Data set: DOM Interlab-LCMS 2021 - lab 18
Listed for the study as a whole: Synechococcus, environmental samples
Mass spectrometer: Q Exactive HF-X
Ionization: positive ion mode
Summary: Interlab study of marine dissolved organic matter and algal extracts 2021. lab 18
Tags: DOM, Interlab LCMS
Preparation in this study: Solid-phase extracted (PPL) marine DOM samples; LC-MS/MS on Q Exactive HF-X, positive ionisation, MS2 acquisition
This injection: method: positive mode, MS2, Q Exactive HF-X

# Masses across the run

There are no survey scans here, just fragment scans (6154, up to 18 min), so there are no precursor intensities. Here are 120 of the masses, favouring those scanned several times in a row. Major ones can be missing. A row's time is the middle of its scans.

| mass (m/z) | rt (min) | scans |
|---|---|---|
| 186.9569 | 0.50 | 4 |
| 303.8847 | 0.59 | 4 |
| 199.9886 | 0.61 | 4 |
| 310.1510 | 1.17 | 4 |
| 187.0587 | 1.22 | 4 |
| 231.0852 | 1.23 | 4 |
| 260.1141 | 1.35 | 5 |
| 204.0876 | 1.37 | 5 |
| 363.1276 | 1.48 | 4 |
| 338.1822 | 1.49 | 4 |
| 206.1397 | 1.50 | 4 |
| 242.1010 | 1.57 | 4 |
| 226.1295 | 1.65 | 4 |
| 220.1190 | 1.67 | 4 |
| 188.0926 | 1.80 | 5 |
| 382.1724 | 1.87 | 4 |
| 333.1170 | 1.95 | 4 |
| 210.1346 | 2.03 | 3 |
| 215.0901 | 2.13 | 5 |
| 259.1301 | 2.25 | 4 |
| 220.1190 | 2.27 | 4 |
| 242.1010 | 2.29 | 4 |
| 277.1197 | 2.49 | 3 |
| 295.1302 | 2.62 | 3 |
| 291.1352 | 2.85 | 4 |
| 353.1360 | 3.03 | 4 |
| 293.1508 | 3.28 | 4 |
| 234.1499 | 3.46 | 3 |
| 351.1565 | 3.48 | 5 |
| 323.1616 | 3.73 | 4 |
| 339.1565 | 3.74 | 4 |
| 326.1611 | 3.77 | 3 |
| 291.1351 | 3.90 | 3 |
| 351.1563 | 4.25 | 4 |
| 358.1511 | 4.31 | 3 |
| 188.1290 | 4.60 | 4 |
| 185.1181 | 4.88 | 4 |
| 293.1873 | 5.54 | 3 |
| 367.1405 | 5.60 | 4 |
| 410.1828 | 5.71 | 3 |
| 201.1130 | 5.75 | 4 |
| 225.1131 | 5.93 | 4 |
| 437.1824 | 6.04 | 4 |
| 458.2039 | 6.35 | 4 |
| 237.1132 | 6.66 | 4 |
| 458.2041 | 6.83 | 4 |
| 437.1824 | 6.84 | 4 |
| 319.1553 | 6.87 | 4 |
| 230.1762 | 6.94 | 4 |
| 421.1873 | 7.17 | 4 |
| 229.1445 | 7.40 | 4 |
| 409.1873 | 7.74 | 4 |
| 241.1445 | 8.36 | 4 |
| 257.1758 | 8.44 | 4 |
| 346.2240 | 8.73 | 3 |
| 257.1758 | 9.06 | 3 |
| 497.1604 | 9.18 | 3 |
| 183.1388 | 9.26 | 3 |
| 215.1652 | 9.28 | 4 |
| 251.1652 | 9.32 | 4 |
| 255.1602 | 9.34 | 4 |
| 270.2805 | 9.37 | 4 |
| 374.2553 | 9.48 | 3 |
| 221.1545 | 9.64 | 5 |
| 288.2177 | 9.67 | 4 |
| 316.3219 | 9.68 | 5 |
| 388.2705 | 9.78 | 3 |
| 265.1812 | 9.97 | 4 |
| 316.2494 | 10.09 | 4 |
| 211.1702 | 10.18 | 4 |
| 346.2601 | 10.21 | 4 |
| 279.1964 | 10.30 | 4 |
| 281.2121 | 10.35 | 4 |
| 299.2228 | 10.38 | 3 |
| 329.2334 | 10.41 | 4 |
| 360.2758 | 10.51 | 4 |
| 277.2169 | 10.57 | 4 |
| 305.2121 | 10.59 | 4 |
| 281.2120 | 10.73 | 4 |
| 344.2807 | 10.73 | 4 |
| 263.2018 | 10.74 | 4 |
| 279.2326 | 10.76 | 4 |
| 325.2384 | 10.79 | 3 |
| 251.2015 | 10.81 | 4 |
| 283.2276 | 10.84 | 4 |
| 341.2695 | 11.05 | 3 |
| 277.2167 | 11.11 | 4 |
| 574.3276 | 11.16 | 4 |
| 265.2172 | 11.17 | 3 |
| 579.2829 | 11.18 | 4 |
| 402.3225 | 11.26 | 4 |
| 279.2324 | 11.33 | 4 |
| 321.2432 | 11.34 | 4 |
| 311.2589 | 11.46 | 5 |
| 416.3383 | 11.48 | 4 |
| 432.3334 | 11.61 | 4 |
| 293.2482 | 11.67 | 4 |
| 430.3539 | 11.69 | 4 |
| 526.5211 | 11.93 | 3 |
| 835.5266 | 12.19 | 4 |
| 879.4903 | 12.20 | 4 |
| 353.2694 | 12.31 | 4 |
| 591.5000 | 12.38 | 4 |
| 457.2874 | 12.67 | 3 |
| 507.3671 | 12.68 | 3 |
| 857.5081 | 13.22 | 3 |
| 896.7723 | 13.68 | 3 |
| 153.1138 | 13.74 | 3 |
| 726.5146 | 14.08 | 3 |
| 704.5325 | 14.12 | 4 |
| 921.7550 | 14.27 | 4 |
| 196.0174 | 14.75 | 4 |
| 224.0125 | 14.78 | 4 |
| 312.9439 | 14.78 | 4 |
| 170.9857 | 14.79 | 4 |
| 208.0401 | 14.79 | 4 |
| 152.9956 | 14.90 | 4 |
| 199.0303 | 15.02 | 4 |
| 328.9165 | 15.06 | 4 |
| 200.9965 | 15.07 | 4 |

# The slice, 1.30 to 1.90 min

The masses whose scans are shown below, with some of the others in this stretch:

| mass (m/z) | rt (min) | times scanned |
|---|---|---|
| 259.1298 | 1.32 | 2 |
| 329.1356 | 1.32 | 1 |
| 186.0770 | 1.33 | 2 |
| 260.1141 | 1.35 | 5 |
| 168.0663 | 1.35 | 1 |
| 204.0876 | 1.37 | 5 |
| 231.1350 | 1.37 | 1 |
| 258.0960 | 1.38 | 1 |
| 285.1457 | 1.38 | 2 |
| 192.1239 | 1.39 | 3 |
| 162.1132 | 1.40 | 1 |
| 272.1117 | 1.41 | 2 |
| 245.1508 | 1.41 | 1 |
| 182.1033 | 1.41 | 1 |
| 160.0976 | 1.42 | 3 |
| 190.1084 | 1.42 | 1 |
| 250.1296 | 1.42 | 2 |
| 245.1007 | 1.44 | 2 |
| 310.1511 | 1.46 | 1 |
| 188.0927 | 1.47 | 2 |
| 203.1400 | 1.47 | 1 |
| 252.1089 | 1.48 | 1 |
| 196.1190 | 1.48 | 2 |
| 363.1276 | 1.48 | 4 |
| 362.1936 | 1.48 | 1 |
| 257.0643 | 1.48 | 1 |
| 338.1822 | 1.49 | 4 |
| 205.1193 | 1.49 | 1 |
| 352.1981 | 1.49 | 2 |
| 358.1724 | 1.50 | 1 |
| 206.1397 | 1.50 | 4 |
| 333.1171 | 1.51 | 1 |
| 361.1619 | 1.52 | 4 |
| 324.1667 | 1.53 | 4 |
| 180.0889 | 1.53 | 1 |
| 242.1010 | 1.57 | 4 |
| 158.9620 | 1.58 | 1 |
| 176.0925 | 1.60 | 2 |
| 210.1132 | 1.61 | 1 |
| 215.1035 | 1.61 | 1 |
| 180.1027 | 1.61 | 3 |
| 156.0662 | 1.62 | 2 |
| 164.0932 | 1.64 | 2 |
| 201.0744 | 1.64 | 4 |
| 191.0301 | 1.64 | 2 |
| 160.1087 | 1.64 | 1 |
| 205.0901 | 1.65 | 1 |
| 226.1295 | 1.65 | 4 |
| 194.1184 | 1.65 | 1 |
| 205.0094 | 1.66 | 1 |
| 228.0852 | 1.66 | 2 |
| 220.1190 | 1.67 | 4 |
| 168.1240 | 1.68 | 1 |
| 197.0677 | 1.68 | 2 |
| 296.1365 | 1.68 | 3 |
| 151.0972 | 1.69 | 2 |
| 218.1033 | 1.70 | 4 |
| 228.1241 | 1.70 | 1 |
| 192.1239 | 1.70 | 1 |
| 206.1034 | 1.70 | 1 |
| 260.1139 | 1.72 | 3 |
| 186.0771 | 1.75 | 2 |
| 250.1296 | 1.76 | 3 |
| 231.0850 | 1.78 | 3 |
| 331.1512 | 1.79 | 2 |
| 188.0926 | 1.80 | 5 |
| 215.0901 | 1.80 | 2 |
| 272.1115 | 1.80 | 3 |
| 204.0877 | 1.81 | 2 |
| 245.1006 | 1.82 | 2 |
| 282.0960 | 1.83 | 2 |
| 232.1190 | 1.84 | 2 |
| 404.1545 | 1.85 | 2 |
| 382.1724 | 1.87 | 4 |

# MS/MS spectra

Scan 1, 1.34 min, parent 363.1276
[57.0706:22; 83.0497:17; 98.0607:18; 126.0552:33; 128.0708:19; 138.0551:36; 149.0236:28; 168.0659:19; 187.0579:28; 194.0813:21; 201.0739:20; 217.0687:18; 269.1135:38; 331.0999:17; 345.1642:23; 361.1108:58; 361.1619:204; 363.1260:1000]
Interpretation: By mass alone: 98.0607 C5H8NO+, 83.0497 C5H7O+, 57.0706 C4H9+. No confident formula. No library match.

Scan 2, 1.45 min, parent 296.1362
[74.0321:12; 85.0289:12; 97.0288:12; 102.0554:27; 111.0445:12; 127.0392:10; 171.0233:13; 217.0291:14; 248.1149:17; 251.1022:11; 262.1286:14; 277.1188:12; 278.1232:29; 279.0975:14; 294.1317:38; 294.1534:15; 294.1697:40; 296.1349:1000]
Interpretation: By mass alone: 111.0445 C6H7O2+, 102.0554 C4H8NO2+, 97.0288 C5H5O2+, 85.0289 C4H5O2+. No confident formula. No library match.

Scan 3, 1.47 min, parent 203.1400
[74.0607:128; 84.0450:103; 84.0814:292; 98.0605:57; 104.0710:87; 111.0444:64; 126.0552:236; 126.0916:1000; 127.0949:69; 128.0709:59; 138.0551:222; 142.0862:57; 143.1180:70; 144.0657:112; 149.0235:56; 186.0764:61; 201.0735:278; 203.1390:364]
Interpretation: Composition C9H19N2O3+; not identified further. (p = 1.00).
Peak formulas, by exact mass:
- 203.1390 precursor
- 144.0657 C6H10NO3+ (C3H9N lost)
- 143.1180 C7H15N2O+ (C2H4O2 lost)
- 142.0862 C7H12NO2+ (C2H7NO lost)
- 128.0709 C6H10NO2+ (C3H9NO lost)
- 126.0916 C7H12NO+ (C2H7NO2 lost)
- 126.0552 C6H8NO2+
- 111.0444 C6H7O2+
- 104.0710 C4H10NO2+ (C5H9NO lost)
- 98.0605 C5H8NO+
- 84.0814 C5H10N+
- 84.0450 C4H6NO+
- 74.0607 C3H8NO+

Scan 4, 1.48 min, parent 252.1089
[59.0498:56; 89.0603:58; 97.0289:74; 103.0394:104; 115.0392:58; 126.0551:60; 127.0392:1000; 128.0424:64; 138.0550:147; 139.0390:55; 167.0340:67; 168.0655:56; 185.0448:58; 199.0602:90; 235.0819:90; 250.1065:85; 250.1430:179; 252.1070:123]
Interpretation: Likely formula C9H14O7 ([M+NH4]+, ion C9H18NO7+). (p = 0.91).
Peak formulas, by exact mass:
- 252.1070 precursor
- 235.0819 C9H15O7+ (NH3 lost)
- 199.0602 C9H11O5+ (2 H2O + NH3 lost)
- 185.0448 C8H9O5+
- 168.0655 C8H10NO3+
- 167.0340 C8H7O4+
- 139.0390 C7H7O3+
- 127.0392 C6H7O3+
- 115.0392 C5H7O3+
- 103.0394 C4H7O3+
- 97.0289 C5H5O2+
- 89.0603 C4H9O2+
- 59.0498 C3H7O+

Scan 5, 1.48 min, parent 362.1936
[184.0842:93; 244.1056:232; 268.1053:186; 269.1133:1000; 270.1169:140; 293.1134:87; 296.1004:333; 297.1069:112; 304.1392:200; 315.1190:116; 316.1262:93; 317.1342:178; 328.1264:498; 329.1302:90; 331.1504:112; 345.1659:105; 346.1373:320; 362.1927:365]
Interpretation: Probably not a sample metabolite as such: calcium adduct ion, CaC15H34N2O3S+. (p = 0.67)

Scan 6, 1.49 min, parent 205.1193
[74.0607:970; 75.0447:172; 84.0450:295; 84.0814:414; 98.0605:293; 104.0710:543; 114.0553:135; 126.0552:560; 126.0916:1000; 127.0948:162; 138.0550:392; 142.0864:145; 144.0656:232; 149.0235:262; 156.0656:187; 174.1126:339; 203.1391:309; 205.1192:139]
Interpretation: Likely formula C8H16N2O4 ([M+H]+, ion C8H17N2O4+). (p = 0.86). Class: Carboxylic acids and derivatives.
Peak formulas, by exact mass:
- 205.1192 precursor
- 156.0656 C7H10NO3+
- 144.0656 C6H10NO3+ (C2H7NO lost)
- 142.0864 C7H12NO2+ (CH5NO2 lost)
- 138.0550 C7H8NO2+
- 126.0916 C7H12NO+ (CH5NO3 lost)
- 126.0552 C6H8NO2+
- 114.0553 C5H8NO2+ (C3H9NO2 lost)
- 104.0710 C4H10NO2+
- 98.0605 C5H8NO+
- 84.0814 C5H10N+
- 84.0450 C4H6NO+
- 75.0447 C3H7O2+
- 74.0607 C3H8NO+

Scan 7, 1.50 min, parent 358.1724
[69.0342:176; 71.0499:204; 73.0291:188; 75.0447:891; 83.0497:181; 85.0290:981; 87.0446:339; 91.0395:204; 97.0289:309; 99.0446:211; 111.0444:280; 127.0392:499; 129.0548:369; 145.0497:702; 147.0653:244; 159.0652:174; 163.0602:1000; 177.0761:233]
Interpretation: Likely formula C13H24O10 ([M+NH4]+, ion C13H28NO10+). (p = 0.95). Class: Organooxygen compounds.
Peak formulas, by exact mass:
- 177.0761 C7H13O5+
- 163.0602 C6H11O5+
- 159.0652 C7H11O4+
- 147.0653 C6H11O4+
- 145.0497 C6H9O4+
- 129.0548 C6H9O3+
- 127.0392 C6H7O3+
- 111.0444 C6H7O2+
- 99.0446 C5H7O2+
- 97.0289 C5H5O2+
- 91.0395 C3H7O3+
- 87.0446 C4H7O2+
- 85.0290 C4H5O2+
- 83.0497 C5H7O+
- 75.0447 C3H7O2+
- 73.0291 C3H5O2+
- 71.0499 C4H7O+
- 69.0342 C4H5O+

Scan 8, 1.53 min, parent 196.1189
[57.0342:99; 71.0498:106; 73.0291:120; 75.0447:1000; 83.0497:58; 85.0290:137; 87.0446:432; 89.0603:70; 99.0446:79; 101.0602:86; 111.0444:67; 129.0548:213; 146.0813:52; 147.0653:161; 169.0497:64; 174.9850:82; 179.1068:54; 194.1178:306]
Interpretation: Likely formula C7H14O5 ([M+NH4]+, ion C7H18NO5+). (p = 0.98).
Peak formulas, by exact mass:
- 147.0653 C6H11O4+
- 129.0548 C6H9O3+
- 111.0444 C6H7O2+
- 101.0602 C5H9O2+
- 99.0446 C5H7O2+
- 89.0603 C4H9O2+
- 87.0446 C4H7O2+
- 85.0290 C4H5O2+
- 83.0497 C5H7O+
- 75.0447 C3H7O2+
- 73.0291 C3H5O2+
- 71.0498 C4H7O+
- 57.0342 C3H5O+

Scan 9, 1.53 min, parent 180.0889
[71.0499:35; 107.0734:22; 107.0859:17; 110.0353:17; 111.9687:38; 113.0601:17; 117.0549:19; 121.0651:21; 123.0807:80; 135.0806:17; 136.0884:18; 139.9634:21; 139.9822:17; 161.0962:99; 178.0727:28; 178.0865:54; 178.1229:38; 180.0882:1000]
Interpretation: Ion formula probably C7H10N5O+. This spectrum alone may not be enough to confirm it.

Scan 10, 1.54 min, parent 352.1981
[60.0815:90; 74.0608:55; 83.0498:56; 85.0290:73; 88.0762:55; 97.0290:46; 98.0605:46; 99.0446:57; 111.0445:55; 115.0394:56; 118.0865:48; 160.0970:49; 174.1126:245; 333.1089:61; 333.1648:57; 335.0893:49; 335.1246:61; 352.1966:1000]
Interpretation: Composition C15H30NO8+; not identified further. (p = 0.98).
Peak formulas, by exact mass:
- 352.1966 precursor
- 174.1126 C8H16NO3+
- 160.0970 C7H14NO3+
- 118.0865 C5H12NO2+
- 115.0394 C5H7O3+
- 111.0445 C6H7O2+
- 99.0446 C5H7O2+
- 98.0605 C5H8NO+
- 97.0290 C5H5O2+
- 88.0762 C4H10NO+
- 85.0290 C4H5O2+
- 83.0498 C5H7O+
- 74.0608 C3H8NO+
- 60.0815 C3H10N+

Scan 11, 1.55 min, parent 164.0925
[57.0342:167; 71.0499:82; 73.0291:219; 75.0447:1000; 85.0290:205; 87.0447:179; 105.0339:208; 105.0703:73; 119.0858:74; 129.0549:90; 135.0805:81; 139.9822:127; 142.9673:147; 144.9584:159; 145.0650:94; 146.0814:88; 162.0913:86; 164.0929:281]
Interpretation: Composition C6H14NO4+; not identified further. (p = 1.00).
Peak formulas, by exact mass:
- 164.0929 precursor
- 129.0549 C6H9O3+ (H2O + NH3 lost)
- 87.0447 C4H7O2+ (C2H7NO2 lost)
- 85.0290 C4H5O2+
- 75.0447 C3H7O2+ (C3H7NO2 lost)
- 73.0291 C3H5O2+ (C3H9NO2 lost)
- 71.0499 C4H7O+ (C2H7NO3 lost)
- 57.0342 C3H5O+

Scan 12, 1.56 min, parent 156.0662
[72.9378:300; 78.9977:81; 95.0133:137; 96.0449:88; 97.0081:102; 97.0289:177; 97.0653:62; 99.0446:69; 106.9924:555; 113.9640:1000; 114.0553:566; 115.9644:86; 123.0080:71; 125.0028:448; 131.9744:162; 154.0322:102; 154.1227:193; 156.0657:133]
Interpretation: Composition C7H10NO3+; not identified further. Another ion of the same compound would help confirm this. Much of the strong signal is not assigned to this ion.

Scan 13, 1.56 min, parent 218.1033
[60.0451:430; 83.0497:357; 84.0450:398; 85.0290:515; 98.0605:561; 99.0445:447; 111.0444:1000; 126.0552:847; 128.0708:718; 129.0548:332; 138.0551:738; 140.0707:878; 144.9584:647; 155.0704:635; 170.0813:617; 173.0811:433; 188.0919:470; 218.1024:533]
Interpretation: Composition C9H16NO5+; not identified further. May be an in-source fragment. (p = 1.00).
Peak formulas, by exact mass:
- 218.1024 precursor
- 188.0919 C8H14NO4+ (CH2O lost)
- 173.0811 C8H13O4+ (CH3NO lost)
- 170.0813 C8H12NO3+ (CH4O2 lost)
- 155.0704 C8H11O3+ (CH5NO2 lost)
- 140.0707 C7H10NO2+ (C2H6O3 lost)
- 138.0551 C7H8NO2+
- 129.0548 C6H9O3+ (C3H7NO2 lost)
- 128.0708 C6H10NO2+ (C3H6O3 lost)
- 126.0552 C6H8NO2+ (C3H8O3 lost)
- 111.0444 C6H7O2+
- 99.0445 C5H7O2+
- 98.0605 C5H8NO+
- 85.0290 C4H5O2+
- 84.0450 C4H6NO+
- 83.0497 C5H7O+
- 60.0451 C2H6NO+

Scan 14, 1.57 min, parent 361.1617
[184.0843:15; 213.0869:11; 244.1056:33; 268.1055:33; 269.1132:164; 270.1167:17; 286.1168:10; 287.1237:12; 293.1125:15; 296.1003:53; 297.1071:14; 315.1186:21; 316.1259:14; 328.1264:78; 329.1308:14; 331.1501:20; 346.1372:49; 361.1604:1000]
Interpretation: Likely formula C15H24N2O8 ([M+H]+, ion C15H25N2O8+). (p = 0.97). Class: Carboxylic acids and derivatives.
Peak formulas, by exact mass:
- 361.1604 precursor
- 346.1372 C14H22N2O8+•
- 331.1501 C14H23N2O7+ (CH2O lost)
- 328.1264 C14H20N2O7+•
- 315.1186 C13H19N2O7+ (C2H6O lost)
- 297.1071 C13H17N2O6+
- 296.1003 C13H16N2O6+•
- 293.1125 C14H17N2O5+
- 287.1237 C12H19N2O6+ (C3H6O2 lost)
- 269.1132 C12H17N2O5+ (C3H8O3 lost)
- 268.1055 C12H16N2O5+•
- 244.1056 C10H16N2O5+•
- 213.0869 C9H13N2O4+

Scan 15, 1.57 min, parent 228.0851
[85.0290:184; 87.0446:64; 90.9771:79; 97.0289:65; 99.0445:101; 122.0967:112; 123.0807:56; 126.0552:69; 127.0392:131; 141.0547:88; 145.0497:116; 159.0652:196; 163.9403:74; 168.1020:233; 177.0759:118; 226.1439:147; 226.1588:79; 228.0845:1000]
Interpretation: By mass alone: 122.0967 C8H12N+, 99.0445 C5H7O2+, 87.0446 C4H7O2+, 85.0290 C4H5O2+. No confident formula. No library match.

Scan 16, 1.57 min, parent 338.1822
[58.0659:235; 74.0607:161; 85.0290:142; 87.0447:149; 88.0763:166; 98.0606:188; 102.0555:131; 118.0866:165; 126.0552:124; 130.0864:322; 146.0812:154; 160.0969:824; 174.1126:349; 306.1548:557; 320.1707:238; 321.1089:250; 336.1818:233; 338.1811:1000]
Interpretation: Composition C14H28NO8+; not identified further. (p = 1.00). Class: Organooxygen compounds.
Peak formulas, by exact mass:
- 338.1811 precursor
- 320.1707 C14H26NO7+ (H2O lost)
- 306.1548 C13H24NO7+ (CH4O lost)
- 174.1126 C8H16NO3+
- 160.0969 C7H14NO3+
- 146.0812 C6H12NO3+
- 130.0864 C6H12NO2+
- 126.0552 C6H8NO2+
- 118.0866 C5H12NO2+
- 102.0555 C4H8NO2+
- 98.0606 C5H8NO+
- 88.0763 C4H10NO+
- 87.0447 C4H7O2+
- 85.0290 C4H5O2+
- 74.0607 C3H8NO+
- 58.0659 C3H8N+

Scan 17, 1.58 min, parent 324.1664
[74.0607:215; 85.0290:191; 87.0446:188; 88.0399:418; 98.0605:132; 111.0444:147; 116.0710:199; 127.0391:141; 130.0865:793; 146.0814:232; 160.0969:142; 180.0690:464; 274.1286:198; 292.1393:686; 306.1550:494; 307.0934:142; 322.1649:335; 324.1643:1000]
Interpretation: Likely formula C13H25NO8 ([M+H]+, ion C13H26NO8+). (p = 0.77).
Peak formulas, by exact mass:
- 324.1643 precursor
- 306.1550 C13H24NO7+ (H2O lost)
- 292.1393 C12H22NO7+ (CH4O lost)
- 274.1286 C12H20NO6+
- 160.0969 C7H14NO3+
- 146.0814 C6H12NO3+
- 130.0865 C6H12NO2+
- 127.0391 C6H7O3+
- 116.0710 C5H10NO2+
- 111.0444 C6H7O2+
- 98.0605 C5H8NO+
- 88.0399 C3H6NO2+
- 87.0446 C4H7O2+
- 85.0290 C4H5O2+
- 74.0607 C3H8NO+

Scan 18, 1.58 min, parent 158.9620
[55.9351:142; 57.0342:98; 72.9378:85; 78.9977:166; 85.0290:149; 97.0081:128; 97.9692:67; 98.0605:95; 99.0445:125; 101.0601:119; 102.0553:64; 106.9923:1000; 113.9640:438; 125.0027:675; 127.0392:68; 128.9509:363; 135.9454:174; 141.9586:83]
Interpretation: Likely salt cluster ion. (p = 0.80)

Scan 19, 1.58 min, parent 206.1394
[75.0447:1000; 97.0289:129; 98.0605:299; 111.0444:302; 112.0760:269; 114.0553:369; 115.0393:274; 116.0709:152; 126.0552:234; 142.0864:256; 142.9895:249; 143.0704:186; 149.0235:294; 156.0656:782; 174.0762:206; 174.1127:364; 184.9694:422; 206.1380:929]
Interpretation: Likely formula C9H19NO4 ([M+H]+, ion C9H20NO4+). (p = 0.89).
Peak formulas, by exact mass:
- 206.1380 precursor
- 174.1127 C8H16NO3+ (CH4O lost)
- 143.0704 C7H11O3+
- 142.0864 C7H12NO2+
- 126.0552 C6H8NO2+
- 116.0709 C5H10NO2+ (C4H10O2 lost)
- 112.0760 C6H10NO+
- 111.0444 C6H7O2+
- 98.0605 C5H8NO+
- 97.0289 C5H5O2+
- 75.0447 C3H7O2+

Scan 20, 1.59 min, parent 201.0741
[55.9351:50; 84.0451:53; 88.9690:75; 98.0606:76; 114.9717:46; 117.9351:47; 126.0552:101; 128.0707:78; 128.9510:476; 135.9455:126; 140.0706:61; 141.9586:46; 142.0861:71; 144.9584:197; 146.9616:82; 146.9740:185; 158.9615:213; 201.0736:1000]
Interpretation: Composition C7H14NaO5+; not identified further. Another ion of the same compound would help confirm this.

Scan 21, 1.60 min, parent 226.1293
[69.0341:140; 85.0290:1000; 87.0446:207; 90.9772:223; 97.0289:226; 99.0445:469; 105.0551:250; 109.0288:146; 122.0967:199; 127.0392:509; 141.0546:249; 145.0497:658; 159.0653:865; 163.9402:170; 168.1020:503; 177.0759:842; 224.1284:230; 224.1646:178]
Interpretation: Likely formula C8H16O6 ([M+NH4]+, ion C8H20NO6+). (p = 0.99). Class: Organooxygen compounds.
Peak formulas, by exact mass:
- 177.0759 C7H13O5+
- 159.0653 C7H11O4+
- 145.0497 C6H9O4+
- 141.0546 C7H9O3+
- 127.0392 C6H7O3+
- 109.0288 C6H5O2+
- 105.0551 C4H9O3+
- 99.0445 C5H7O2+
- 97.0289 C5H5O2+
- 87.0446 C4H7O2+
- 85.0290 C4H5O2+
- 69.0341 C4H5O+

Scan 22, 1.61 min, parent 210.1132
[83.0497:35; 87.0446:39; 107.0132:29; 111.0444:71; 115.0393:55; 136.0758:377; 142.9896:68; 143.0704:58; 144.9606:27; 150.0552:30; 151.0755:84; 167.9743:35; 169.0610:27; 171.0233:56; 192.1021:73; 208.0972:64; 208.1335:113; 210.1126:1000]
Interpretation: Composition C11H16NO3+; not identified further. (p = 1.00).
Peak formulas, by exact mass:
- 210.1126 precursor
- 192.1021 C11H14NO2+ (H2O lost)
- 151.0755 C9H11O2+ (C2H5NO lost)
- 150.0552 C8H8NO2+ (C3H8O lost)
- 143.0704 C7H11O3+ (C4H5N lost)
- 136.0758 C8H10NO+ (C3H6O2 lost)
- 115.0393 C5H7O3+ (C6H9N lost)
- 111.0444 C6H7O2+ (C5H9NO lost)
- 87.0446 C4H7O2+
- 83.0497 C5H7O+

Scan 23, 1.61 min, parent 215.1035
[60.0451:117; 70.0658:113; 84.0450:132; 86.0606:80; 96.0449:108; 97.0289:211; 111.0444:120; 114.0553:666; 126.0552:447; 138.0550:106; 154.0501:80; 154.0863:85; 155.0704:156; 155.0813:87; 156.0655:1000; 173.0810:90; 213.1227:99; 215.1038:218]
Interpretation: Composition C9H15N2O4+; not identified further. (p = 0.99).
Peak formulas, by exact mass:
- 215.1038 precursor
- 173.0810 C8H13O4+ (CH2N2 lost)
- 156.0655 C7H10NO3+ (C2H5NO lost)
- 155.0813 C7H11N2O2+ (C2H4O2 lost)
- 155.0704 C8H11O3+ (CH4N2O lost)
- 154.0863 C8H12NO2+ (CH3NO2 lost)
- 154.0501 C7H8NO3+ (C2H7NO lost)
- 138.0550 C7H8NO2+ (C2H7NO2 lost)
- 126.0552 C6H8NO2+ (C3H7NO2 lost)
- 114.0553 C5H8NO2+
- 111.0444 C6H7O2+
- 97.0289 C5H5O2+
- 96.0449 C5H6NO+
- 86.0606 C4H8NO+
- 84.0450 C4H6NO+
- 70.0658 C4H8N+
- 60.0451 C2H6NO+

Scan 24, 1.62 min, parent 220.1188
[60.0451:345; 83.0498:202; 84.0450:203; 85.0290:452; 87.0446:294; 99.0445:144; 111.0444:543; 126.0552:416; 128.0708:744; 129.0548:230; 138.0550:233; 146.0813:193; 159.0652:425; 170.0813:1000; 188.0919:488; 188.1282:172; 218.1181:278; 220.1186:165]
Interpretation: Likely formula C9H17NO5 ([M+H]+, ion C9H18NO5+). (p = 0.95). Class: Organooxygen compounds.
Peak formulas, by exact mass:
- 220.1186 precursor
- 188.0919 C8H14NO4+ (CH4O lost)
- 170.0813 C8H12NO3+
- 159.0652 C7H11O4+ (C2H7NO lost)
- 146.0813 C6H12NO3+ (C3H6O2 lost)
- 138.0550 C7H8NO2+
- 129.0548 C6H9O3+ (C3H9NO2 lost)
- 128.0708 C6H10NO2+ (C3H8O3 lost)
- 126.0552 C6H8NO2+
- 111.0444 C6H7O2+
- 99.0445 C5H7O2+
- 87.0446 C4H7O2+
- 85.0290 C4H5O2+
- 84.0450 C4H6NO+
- 83.0498 C5H7O+
- 60.0451 C2H6NO+

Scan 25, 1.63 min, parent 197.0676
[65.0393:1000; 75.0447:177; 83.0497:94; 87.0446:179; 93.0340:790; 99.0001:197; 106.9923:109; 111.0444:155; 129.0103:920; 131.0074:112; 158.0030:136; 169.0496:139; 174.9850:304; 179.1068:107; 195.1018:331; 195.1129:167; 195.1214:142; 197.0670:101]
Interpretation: By mass alone: 93.0340 C6H5O+, 87.0446 C4H7O2+, 75.0447 C3H7O2+, 65.0393 C5H5+. No confident formula. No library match.

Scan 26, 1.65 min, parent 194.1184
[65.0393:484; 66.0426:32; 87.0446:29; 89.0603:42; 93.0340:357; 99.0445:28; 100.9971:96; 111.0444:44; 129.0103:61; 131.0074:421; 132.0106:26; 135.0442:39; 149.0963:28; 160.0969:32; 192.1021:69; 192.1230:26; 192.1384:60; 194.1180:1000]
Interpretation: Composition C11H16NO2+; not identified further. (p = 1.00).
Peak formulas, by exact mass:
- 194.1180 precursor
- 149.0963 C10H13O+ (CH3NO lost)
- 135.0442 C8H7O2+ (C3H9N lost)
- 111.0444 C6H7O2+ (C5H9N lost)
- 99.0445 C5H7O2+ (C6H9N lost)
- 93.0340 C6H5O+
- 87.0446 C4H7O2+
- 65.0393 C5H5+

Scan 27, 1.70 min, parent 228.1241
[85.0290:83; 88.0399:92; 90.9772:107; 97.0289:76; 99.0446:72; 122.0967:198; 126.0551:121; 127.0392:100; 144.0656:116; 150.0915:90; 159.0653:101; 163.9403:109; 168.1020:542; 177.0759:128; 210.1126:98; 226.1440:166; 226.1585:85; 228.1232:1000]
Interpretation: Likely formula C11H17NO4 ([M+H]+, ion C11H18NO4+). (p = 0.93). Class: Carboxylic acids and derivatives.
Peak formulas, by exact mass:
- 228.1232 precursor
- 210.1126 C11H16NO3+ (H2O lost)
- 168.1020 C9H14NO2+ (C2H4O2 lost)
- 159.0653 C7H11O4+ (C4H7N lost)
- 150.0915 C9H12NO+ (C2H6O3 lost)
- 144.0656 C6H10NO3+ (C5H8O lost)
- 127.0392 C6H7O3+
- 126.0551 C6H8NO2+
- 122.0967 C8H12N+
- 99.0446 C5H7O2+
- 97.0289 C5H5O2+
- 88.0399 C3H6NO2+
- 85.0290 C4H5O2+

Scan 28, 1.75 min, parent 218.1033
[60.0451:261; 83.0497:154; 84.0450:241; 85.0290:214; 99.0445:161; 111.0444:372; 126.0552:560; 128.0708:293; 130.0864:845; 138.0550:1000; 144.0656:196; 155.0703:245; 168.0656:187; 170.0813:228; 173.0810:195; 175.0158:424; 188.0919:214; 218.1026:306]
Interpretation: Composition C9H16NO5+; not identified further. May be an in-source fragment. (p = 0.97).
Peak formulas, by exact mass:
- 218.1026 precursor
- 188.0919 C8H14NO4+ (CH2O lost)
- 173.0810 C8H13O4+ (CH3NO lost)
- 170.0813 C8H12NO3+ (CH4O2 lost)
- 168.0656 C8H10NO3+
- 155.0703 C8H11O3+ (CH5NO2 lost)
- 144.0656 C6H10NO3+ (C3H6O2 lost)
- 138.0550 C7H8NO2+
- 130.0864 C6H12NO2+ (C3H4O3 lost)
- 128.0708 C6H10NO2+ (C3H6O3 lost)
- 126.0552 C6H8NO2+ (C3H8O3 lost)
- 111.0444 C6H7O2+
- 99.0445 C5H7O2+
- 85.0290 C4H5O2+
- 84.0450 C4H6NO+
- 83.0497 C5H7O+
- 60.0451 C2H6NO+

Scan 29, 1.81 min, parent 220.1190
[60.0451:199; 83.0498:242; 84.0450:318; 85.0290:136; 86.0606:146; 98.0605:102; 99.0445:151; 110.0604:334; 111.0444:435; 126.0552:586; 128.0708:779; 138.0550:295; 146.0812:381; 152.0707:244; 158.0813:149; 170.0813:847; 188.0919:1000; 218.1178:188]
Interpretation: Likely formula C9H17NO5 ([M+H]+, ion C9H18NO5+). (p = 0.95). Class: Organooxygen compounds.
Peak formulas, by exact mass:
- 188.0919 C8H14NO4+ (CH4O lost)
- 170.0813 C8H12NO3+
- 158.0813 C7H12NO3+ (C2H6O2 lost)
- 152.0707 C8H10NO2+
- 146.0812 C6H12NO3+ (C3H6O2 lost)
- 138.0550 C7H8NO2+
- 128.0708 C6H10NO2+ (C3H8O3 lost)
- 126.0552 C6H8NO2+
- 111.0444 C6H7O2+
- 110.0604 C6H8NO+
- 99.0445 C5H7O2+
- 98.0605 C5H8NO+
- 86.0606 C4H8NO+
- 85.0290 C4H5O2+
- 84.0450 C4H6NO+
- 83.0498 C5H7O+
- 60.0451 C2H6NO+

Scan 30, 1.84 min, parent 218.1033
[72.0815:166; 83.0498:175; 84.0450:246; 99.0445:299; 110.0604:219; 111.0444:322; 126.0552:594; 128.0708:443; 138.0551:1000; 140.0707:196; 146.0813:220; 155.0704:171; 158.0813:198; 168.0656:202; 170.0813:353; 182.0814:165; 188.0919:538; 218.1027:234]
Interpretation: Composition C9H16NO5+; not identified further. May be an in-source fragment. (p = 1.00).
Peak formulas, by exact mass:
- 218.1027 precursor
- 188.0919 C8H14NO4+ (CH2O lost)
- 182.0814 C9H12NO3+ (2 H2O lost)
- 170.0813 C8H12NO3+ (CH4O2 lost)
- 168.0656 C8H10NO3+
- 158.0813 C7H12NO3+ (C2H4O2 lost)
- 155.0704 C8H11O3+ (CH5NO2 lost)
- 146.0813 C6H12NO3+ (C3H4O2 lost)
- 140.0707 C7H10NO2+ (C2H6O3 lost)
- 138.0551 C7H8NO2+
- 128.0708 C6H10NO2+ (C3H6O3 lost)
- 126.0552 C6H8NO2+ (C3H8O3 lost)
- 111.0444 C6H7O2+
- 110.0604 C6H8NO+
- 99.0445 C5H7O2+
- 84.0450 C4H6NO+
- 83.0498 C5H7O+
- 72.0815 C4H10N+

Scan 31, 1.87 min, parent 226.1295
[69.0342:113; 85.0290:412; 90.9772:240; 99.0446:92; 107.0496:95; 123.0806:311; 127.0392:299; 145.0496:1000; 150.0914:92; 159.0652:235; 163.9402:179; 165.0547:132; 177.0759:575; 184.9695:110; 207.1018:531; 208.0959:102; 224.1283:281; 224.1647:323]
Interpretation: Likely formula C8H16O6 ([M+NH4]+, ion C8H20NO6+). (p = 0.94). Class: Organooxygen compounds.
Peak formulas, by exact mass:
- 177.0759 C7H13O5+
- 159.0652 C7H11O4+
- 145.0496 C6H9O4+
- 127.0392 C6H7O3+
- 107.0496 C7H7O+
- 99.0446 C5H7O2+
- 85.0290 C4H5O2+
- 69.0342 C4H5O+

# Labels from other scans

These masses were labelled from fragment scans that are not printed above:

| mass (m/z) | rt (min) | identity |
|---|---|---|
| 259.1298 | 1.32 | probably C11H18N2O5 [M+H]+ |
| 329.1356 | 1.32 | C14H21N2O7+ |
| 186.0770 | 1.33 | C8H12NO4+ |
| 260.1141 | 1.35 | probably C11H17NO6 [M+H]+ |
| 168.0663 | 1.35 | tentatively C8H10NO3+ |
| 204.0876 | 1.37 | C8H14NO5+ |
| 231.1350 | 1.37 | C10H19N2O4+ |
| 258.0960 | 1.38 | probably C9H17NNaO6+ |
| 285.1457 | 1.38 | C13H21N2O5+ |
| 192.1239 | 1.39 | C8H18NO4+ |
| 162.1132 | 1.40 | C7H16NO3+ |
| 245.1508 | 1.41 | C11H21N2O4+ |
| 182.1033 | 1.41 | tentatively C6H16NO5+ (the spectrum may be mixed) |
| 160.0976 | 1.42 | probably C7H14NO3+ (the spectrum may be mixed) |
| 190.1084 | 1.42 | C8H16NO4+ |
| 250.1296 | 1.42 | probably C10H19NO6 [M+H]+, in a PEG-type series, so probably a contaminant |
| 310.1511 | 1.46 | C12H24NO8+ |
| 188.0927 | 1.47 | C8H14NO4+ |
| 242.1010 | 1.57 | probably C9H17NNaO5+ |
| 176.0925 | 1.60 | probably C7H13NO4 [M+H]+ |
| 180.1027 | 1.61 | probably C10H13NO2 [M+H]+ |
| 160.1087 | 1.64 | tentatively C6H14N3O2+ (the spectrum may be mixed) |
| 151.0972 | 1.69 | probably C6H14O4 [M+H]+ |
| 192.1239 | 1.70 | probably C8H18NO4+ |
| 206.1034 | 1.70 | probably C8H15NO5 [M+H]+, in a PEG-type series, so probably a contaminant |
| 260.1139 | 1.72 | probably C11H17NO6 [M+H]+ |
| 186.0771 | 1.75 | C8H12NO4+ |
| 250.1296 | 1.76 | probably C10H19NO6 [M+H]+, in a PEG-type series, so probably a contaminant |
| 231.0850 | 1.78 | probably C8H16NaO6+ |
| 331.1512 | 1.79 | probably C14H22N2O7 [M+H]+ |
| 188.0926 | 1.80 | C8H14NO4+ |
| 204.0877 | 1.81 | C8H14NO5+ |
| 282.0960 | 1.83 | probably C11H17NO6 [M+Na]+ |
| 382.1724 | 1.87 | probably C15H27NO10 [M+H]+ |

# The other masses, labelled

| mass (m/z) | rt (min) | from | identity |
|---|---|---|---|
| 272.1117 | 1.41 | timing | probably [M+Na]+ of the molecule that gives 250.1296 (C10H19NO6), in a PEG-type series, so probably a contaminant |
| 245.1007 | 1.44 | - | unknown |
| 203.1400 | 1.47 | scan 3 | C9H19N2O3+ |
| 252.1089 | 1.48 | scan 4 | probably C9H14O7 [M+NH4]+ |
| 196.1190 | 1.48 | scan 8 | probably C7H14O5 [M+NH4]+ |
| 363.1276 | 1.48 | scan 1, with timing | probably [M+Na]+ of the molecule that gives 358.1724 (C13H24O10) |
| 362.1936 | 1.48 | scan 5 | probably a calcium adduct ion |
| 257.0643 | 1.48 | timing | probably [M+Na]+ of the molecule that gives 252.1089 (C9H14O7) |
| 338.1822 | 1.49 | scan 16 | C14H28NO8+, in a PEG-type series, so probably a contaminant |
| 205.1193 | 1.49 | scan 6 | probably C8H16N2O4 [M+H]+ |
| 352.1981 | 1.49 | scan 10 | C15H30NO8+ |
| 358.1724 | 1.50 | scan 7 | probably C13H24O10 [M+NH4]+ |
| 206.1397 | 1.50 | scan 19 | probably C9H19NO4 [M+H]+ |
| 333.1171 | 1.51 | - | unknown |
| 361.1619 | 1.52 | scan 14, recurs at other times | probably C15H24N2O8 [M+H]+ (perhaps background, or a peak's tail) |
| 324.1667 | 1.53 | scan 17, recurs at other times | probably C13H25NO8 [M+H]+ (perhaps background, or a peak's tail) |
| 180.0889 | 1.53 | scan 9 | tentatively C7H10N5O+ |
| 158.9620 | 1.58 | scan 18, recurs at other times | probably a salt cluster ion (perhaps background, or a peak's tail) |
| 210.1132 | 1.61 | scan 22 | C11H16NO3+ |
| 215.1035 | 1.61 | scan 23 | C9H15N2O4+ |
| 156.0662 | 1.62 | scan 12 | probably C7H10NO3+ (the spectrum may be mixed) |
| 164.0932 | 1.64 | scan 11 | C6H14NO4+ |
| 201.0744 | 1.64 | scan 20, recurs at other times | probably C7H14NaO5+ (perhaps background, or a peak's tail) |
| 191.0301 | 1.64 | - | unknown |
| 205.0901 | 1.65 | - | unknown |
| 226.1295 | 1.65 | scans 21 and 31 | probably C8H16O6 [M+NH4]+ |
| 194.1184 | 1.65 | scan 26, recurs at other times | C11H16NO2+ (perhaps background, or a peak's tail) |
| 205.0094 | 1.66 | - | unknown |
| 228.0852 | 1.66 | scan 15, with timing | probably [M+Na]+ of the molecule that gives 206.1034 (C8H15NO5), in a PEG-type series, so probably a contaminant |
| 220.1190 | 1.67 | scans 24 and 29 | probably C9H17NO5 [M+H]+ |
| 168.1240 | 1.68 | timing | probably [M+NH4]+ of the molecule that gives 151.0972 (C6H14O4) |
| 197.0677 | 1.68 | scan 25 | unknown |
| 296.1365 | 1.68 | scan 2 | unknown |
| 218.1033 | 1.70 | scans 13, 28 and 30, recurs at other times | C9H16NO5+ (perhaps background, or a peak's tail) |
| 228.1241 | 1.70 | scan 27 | probably C11H17NO4 [M+H]+ |
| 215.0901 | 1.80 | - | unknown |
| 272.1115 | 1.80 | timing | probably [M+Na]+ of the molecule that gives 250.1296 (C10H19NO6), in a PEG-type series, so probably a contaminant |
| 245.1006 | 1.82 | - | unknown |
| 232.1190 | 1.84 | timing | probably [M+H-H2O]+ of the molecule that gives 250.1296 (C10H19NO6), in a PEG-type series, so probably a contaminant |
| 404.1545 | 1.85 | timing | probably [M+Na]+ of the molecule that gives 382.1724 (C15H27NO10) |

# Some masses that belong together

- At 1.42 min, 2 masses probably come from one molecule, C10H19NO6, in a PEG-type series, so probably a contaminant: 250.1296 [M+H]+ and 272.1117 [M+Na]+.
- At 1.48 min, 2 masses probably come from one molecule, C9H14O7: 252.1089 [M+NH4]+ and 257.0643 [M+Na]+.
- At 1.50 min, 2 masses probably come from one molecule, C13H24O10: 358.1724 [M+NH4]+ and 363.1276 [M+Na]+.
- At 1.69 min, 2 masses probably come from one molecule, C6H14O4: 151.0972 [M+H]+ and 168.1240 [M+NH4]+.
- At 1.70 min, 2 masses probably come from one molecule, C8H15NO5, in a PEG-type series, so probably a contaminant: 206.1034 [M+H]+ and 228.0852 [M+Na]+.
- At 1.76 min, 3 masses probably come from one molecule, C10H19NO6, in a PEG-type series, so probably a contaminant: 250.1296 [M+H]+, 272.1115 [M+Na]+ and 232.1190 [M+H-H2O]+.
- At 1.87 min, 2 masses probably come from one molecule, C15H27NO10: 382.1724 [M+H]+ and 404.1545 [M+Na]+.